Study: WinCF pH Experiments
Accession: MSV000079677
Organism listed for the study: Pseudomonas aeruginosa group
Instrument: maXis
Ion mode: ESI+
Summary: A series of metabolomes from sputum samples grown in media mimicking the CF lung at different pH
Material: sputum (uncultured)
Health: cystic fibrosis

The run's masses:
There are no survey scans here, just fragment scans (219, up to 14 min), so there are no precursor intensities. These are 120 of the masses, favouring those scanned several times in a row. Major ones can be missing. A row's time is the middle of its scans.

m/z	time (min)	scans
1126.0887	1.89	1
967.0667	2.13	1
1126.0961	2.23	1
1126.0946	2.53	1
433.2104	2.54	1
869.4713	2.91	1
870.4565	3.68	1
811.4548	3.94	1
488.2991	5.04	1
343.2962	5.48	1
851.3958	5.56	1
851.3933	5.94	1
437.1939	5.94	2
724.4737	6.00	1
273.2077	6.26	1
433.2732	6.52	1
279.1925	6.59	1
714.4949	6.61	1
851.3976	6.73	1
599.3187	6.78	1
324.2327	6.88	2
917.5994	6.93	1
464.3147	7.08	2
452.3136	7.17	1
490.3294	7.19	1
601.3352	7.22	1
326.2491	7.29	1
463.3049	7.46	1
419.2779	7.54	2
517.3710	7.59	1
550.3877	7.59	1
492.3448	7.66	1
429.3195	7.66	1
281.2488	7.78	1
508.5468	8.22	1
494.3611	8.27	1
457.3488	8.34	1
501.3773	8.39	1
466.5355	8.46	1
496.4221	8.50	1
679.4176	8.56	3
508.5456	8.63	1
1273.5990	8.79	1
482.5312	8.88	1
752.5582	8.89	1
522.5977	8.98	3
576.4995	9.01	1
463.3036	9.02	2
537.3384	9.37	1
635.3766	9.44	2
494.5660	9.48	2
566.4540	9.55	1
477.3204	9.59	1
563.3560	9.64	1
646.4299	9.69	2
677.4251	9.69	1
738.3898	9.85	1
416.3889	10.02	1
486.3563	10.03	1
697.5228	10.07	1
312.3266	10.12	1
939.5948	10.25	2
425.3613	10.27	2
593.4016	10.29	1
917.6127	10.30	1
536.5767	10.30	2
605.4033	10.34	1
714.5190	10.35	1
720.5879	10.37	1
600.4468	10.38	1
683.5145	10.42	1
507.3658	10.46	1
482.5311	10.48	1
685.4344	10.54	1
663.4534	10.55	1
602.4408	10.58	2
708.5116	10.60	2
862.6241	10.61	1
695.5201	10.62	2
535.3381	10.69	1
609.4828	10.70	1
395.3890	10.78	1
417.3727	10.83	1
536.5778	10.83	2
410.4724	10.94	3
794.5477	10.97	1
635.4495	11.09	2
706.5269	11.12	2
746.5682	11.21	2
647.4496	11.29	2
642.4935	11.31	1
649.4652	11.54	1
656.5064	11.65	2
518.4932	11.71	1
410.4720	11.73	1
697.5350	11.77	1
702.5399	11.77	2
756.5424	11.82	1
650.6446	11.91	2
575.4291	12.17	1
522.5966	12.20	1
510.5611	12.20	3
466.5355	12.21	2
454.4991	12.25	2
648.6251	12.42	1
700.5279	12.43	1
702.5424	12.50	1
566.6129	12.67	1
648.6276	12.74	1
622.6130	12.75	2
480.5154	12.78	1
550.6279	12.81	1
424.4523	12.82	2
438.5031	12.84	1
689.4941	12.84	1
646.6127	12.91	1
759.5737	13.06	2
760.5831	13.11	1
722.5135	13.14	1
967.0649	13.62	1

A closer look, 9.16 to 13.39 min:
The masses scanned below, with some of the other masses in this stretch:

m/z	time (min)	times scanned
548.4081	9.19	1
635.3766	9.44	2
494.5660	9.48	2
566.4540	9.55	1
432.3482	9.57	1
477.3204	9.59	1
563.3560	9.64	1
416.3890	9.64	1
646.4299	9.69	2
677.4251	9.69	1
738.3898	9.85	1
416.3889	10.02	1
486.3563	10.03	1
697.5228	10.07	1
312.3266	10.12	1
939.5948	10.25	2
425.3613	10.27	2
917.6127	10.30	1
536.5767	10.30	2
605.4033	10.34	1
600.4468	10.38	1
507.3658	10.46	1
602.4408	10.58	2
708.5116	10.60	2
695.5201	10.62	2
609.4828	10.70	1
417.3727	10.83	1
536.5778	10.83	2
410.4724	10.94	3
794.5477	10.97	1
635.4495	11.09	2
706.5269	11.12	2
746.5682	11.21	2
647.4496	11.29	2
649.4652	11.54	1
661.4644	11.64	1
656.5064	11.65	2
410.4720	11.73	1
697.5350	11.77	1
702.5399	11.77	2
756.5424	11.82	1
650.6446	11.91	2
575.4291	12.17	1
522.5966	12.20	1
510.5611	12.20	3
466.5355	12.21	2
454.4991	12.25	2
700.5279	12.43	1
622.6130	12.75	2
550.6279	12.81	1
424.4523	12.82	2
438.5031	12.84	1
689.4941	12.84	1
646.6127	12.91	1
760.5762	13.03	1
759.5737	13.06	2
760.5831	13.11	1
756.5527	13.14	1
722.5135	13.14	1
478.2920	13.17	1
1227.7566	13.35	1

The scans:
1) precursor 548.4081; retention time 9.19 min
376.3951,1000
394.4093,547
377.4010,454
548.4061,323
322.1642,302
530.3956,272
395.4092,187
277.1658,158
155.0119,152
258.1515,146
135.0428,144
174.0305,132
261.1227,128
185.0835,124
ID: Likely the lipid LPE O-24:2 (C29H58NO6P, [M+H]+). This scan alone may not settle the call.
Peak assignments: 548.4061 C29H59NO6P+ (precursor) | 530.3956 C29H57NO5P+ (loss of H2O) | 376.3951 C26H50N+ | 185.0835 C12H11NO+• | 174.0305 C6H9NO3P+ | 135.0428 C8H7O2+

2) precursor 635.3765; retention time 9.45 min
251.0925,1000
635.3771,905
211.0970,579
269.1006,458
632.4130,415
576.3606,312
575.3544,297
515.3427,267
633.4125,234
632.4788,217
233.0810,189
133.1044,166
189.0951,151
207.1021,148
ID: Ion formula probably C33H56NaO10+. This scan alone may not settle the call.
Peak assignments: 635.3771 C33H56NaO10+ (precursor) | 576.3606 C31H53NaO8+• | 575.3544 C31H52NaO8+ (loss of C2H4O2) | 251.0925 C13H15O5+ | 233.0810 C13H13O4+ | 211.0970 C11H15O4+ | 207.1021 C12H15O3+

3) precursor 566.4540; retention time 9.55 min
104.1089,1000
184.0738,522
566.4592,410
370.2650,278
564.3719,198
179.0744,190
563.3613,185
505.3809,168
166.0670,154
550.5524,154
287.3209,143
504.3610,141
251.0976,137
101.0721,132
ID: Ion formula probably C30H65NO6P+. Some main peaks are unassigned, so the spectrum may be mixed.

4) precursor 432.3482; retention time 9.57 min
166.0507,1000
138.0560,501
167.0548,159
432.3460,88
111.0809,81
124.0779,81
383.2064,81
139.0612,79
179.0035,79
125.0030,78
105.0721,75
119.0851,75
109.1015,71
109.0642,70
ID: Ion formula probably C27H46NO3+.
Peak assignments: 432.3460 C27H46NO3+ (precursor) | 166.0507 C8H8NO3+ | 119.0851 C9H11+ | 111.0809 C7H11O+ | 109.1015 C8H13+ | 109.0642 C7H9O+

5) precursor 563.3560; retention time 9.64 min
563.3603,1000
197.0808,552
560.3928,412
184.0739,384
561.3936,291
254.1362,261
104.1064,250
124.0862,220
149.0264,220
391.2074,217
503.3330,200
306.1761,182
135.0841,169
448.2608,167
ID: Neutral losses: C2H4O2 to 503.3330. Low-mass fragments fit 124.0862 C6H10N3+, 104.1064 C5H14NO+. Commonly read as 104.1064 (choline), though other structures fit.

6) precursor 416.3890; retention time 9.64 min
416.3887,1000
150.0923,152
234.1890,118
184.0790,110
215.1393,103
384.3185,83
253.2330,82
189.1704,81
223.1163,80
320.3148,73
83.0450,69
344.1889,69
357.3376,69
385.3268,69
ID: Ion formula probably C28H50NO+.

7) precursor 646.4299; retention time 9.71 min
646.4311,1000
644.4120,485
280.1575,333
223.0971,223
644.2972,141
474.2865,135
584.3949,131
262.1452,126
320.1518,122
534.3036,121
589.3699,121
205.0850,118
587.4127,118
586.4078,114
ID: Neutral losses: C2H4O2 to 586.4078.

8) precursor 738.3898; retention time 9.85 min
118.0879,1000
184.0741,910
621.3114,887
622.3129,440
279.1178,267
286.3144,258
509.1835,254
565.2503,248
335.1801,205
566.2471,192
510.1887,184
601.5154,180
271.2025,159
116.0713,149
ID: Low-mass fragments fit 116.0713 C5H10NO2+.

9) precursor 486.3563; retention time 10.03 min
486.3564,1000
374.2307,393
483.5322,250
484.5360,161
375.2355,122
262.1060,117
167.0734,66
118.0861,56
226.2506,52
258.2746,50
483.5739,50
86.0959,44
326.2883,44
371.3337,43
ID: Low-mass fragments fit 118.0861 C5H12NO2+, 86.0959 C5H12N+.

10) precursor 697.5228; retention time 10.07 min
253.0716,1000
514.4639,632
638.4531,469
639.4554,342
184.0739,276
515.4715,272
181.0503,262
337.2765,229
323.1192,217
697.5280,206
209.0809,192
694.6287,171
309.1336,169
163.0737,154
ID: Ion formula probably C37H75N2NaO6P+. This ion alone may not settle the call.
Peak assignments: 697.5280 C37H75N2NaO6P+ (precursor) | 638.4531 C34H66NNaO6P+ (loss of C3H9N) | 163.0737 C8H12NaO2+

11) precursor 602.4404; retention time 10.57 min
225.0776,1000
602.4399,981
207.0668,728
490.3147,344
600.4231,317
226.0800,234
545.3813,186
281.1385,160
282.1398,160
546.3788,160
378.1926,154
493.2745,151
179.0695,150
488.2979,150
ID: Neutral losses: C4H8 to 546.3788.

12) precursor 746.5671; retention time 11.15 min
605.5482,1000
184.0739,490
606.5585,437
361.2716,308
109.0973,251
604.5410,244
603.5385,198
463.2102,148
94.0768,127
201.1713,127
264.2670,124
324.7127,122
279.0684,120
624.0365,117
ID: Ion formula C41H81NO8P+; adduct and structure open.
Peak assignments: 606.5585 C35H77NO4P+ | 605.5482 C39H73O4+ | 604.5410 C35H75NO4P+ | 361.2716 C23H37O3+ | 264.2670 C18H34N+ | 184.0739 C5H15NO4P+

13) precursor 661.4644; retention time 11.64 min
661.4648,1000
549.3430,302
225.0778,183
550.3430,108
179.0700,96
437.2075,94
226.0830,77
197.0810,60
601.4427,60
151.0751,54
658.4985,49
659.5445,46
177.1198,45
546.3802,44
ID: Ion formula probably C37H66NaO8+. This ion alone may not settle the call.

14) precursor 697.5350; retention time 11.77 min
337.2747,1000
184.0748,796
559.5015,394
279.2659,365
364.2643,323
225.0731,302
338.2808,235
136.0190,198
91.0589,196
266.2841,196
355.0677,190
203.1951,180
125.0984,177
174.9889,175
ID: No annotation.

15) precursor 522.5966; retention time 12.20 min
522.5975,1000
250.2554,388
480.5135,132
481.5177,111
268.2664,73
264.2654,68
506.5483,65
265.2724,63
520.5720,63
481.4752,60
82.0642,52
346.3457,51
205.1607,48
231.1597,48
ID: Ion formula probably C36H76N+.

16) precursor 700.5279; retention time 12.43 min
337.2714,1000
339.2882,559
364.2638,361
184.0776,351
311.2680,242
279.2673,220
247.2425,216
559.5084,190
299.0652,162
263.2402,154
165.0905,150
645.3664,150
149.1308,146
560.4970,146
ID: Ion formula C39H75NO7P+; adduct and structure open.
Peak assignments: 559.5084 C37H67O3+ | 364.2638 C25H34NO+ | 339.2882 C21H39O3+ | 337.2714 C21H37O3+ | 279.2673 C19H35O+ | 247.2425 C18H31+ | 165.0905 C10H13O2+

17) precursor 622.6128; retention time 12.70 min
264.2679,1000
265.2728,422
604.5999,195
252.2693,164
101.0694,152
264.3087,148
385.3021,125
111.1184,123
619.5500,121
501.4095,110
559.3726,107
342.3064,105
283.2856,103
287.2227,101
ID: Ion C40H80NO3+, likely [M+H]+ of C40H79NO3; structure open.

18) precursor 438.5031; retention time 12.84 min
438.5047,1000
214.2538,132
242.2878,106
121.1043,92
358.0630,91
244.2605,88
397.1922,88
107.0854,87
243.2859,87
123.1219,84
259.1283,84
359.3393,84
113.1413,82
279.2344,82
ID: Ion formula probably C30H64N+.

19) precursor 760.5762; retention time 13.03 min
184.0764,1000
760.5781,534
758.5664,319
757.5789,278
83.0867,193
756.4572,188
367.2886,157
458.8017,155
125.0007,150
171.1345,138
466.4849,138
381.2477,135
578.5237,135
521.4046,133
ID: Ion formula probably C42H81NO8P+. What was isolated is the M+2 isotope of that ion.

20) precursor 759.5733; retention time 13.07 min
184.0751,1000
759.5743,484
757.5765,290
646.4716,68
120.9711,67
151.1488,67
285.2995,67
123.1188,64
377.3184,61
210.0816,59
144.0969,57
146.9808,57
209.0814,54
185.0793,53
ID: Likely the lipid PC 34:2 (C42H80NO8P, [M+H]+). What was isolated is the M+1 isotope of that ion.

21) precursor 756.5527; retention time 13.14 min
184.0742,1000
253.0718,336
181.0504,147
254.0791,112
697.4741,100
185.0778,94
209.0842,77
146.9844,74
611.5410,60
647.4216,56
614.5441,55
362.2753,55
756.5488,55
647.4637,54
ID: Likely the lipid PC 34:3 (C42H78NO8P, [M+H]+).
Peak assignments: 756.5488 C42H79NO8P+ (precursor) | 647.4637 C35H68O8P+ | 611.5410 C41H71O3+ | 254.0791 C8H17NO6P+ | 184.0742 C5H15NO4P+ | 181.0504 C9H9O4+ | 146.9844 C4H4O4P+

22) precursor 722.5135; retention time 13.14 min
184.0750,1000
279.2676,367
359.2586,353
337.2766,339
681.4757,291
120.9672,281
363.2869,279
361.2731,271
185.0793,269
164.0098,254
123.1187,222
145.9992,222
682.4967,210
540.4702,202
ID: Ion formula probably C39H74NNaO7P+. This ion alone may not settle the call.
Peak assignments: 682.4967 C39H71O7P+• | 359.2586 C23H35O3+ | 337.2766 C24H35N+• | 279.2676 C19H35O+ | 184.0750 C12H10NO+ | 145.9992 C4H5NO3P+

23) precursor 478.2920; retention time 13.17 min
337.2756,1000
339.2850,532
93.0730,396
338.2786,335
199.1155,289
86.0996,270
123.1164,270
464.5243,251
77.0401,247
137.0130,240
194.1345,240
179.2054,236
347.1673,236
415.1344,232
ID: Level 3: LPE 18:2 | C23H44NO7P | [M+H]+.
Peak assignments: 337.2756 C21H37O3+ | 123.1164 C9H15+

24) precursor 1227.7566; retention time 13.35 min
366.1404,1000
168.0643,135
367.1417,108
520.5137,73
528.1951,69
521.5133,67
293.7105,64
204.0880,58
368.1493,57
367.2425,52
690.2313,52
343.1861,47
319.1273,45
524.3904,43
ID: Ion C60H111N2O23+, likely [M+H]+ of C60H110N2O23; structure open.
Peak assignments: 368.1493 C21H22NO5+ | 366.1404 C14H24NO10+ | 343.1861 C16H27N2O6+ | 319.1273 C16H19N2O5+ | 168.0643 C8H10NO3+
Candidates for C60H110N2O23 [M+H]+, with the chance of each: 0.10 Gb4Cer d18:1/16:0, CCCCCCCCCCCCCC=CC(O)C(COC1OC(CO)C(OC2OC(CO)C(OC3OC(CO)C(O)C(OC4OC(CO)C(O)C(O)C4NC(C)=O)C3O)C(O)C2O)C(O)C1O)NC(=O)CCCCCCCCCCCCCCC | 0.10 GA1 d18:1/16:0, CCCCCCCCCCCCCC=CC(O)C(COC1OC(CO)C(OC2OC(CO)C(OC3OC(CO)C(O)C(OC4OC(CO)C(O)C(O)C4O)C3NC(C)=O)C(O)C2O)C(O)C1O)NC(=O)CCCCCCCCCCCCCCC | 0.07 GA1 d18:0/28:5, CCCCCCC=CCCCCCCCC(=O)NC(COC1OC(CO)C(OC2OC(CO)C(OC3OC(CO)C(O)C(OC4OC(CO)C(O)C(O)C4O)C3NC(C)=O)C(O)C2O)C(O)C1O)C(O)CCCCCCCCCCCCCCC | 0.07 GA1 d20:0/14:1, CCCCC=CCCCCCCCC(=O)NC(COC1OC(CO)C(OC2OC(CO)C(OC3OC(CO)C(O)C(OC4OC(CO)C(O)C(O)C4O)C3NC(C)=O)C(O)C2O)C(O)C1O)C(O)CCCCCCCCCCCCCCCCC | 0.05 GA1 d18:0/32:6, CCCCCCCCCC=CCCCCC(=O)NC(COC1OC(CO)C(OC2OC(CO)C(OC3OC(CO)C(O)C(OC4OC(CO)C(O)C(O)C4O)C3NC(C)=O)C(O)C2O)C(O)C1O)C(O)CCCCCCCCCCCCCCC | 0.61 none of these

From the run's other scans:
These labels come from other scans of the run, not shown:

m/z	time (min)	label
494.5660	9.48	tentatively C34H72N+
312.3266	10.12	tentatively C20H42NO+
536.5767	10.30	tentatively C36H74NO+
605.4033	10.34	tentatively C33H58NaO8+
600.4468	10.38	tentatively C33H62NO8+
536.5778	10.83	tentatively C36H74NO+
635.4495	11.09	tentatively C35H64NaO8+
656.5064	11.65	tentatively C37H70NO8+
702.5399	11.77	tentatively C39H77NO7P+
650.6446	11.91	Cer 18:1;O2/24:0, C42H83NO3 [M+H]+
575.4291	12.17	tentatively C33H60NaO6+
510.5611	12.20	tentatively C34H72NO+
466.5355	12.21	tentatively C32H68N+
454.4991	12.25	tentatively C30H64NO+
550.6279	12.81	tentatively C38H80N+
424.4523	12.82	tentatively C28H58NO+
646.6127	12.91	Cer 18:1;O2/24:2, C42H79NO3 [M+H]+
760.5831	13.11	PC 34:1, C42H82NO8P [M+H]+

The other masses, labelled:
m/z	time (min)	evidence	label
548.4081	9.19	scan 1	likely LPE O-24:2, C29H58NO6P [M+H]+
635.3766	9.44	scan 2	tentatively C33H56NaO10+
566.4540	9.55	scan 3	tentatively C30H65NO6P+ (the spectrum may be mixed)
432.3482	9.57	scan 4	tentatively C27H46NO3+
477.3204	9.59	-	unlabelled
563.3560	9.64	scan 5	unlabelled
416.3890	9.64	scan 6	tentatively C28H50NO+
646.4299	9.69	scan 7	unlabelled
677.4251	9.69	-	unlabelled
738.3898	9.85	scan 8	unlabelled
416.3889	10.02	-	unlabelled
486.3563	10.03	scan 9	unlabelled
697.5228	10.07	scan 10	tentatively C37H75N2NaO6P+
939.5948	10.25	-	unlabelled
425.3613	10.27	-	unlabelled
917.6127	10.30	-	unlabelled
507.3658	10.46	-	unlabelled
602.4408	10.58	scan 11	unlabelled
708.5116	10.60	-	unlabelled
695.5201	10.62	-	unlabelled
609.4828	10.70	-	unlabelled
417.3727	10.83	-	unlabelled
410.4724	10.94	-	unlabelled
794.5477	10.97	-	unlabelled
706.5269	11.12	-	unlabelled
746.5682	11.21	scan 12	C41H81NO8P+
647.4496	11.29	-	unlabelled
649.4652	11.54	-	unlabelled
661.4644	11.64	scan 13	tentatively C37H66NaO8+
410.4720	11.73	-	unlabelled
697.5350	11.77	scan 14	unlabelled
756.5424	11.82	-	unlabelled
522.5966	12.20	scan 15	tentatively C36H76N+
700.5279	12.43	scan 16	C39H75NO7P+
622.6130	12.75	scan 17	probably C40H79NO3 [M+H]+
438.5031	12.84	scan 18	tentatively C30H64N+
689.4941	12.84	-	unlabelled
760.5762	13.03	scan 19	perhaps an isotope peak of C42H81NO8P+
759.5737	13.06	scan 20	perhaps an isotope peak of C42H81NO8P+
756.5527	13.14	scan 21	likely PC 34:3, C42H78NO8P [M+H]+
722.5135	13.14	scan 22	tentatively C39H74NNaO7P+
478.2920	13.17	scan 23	LPE 18:2, C23H44NO7P [M+H]+
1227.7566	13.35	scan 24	probably C60H110N2O23 [M+H]+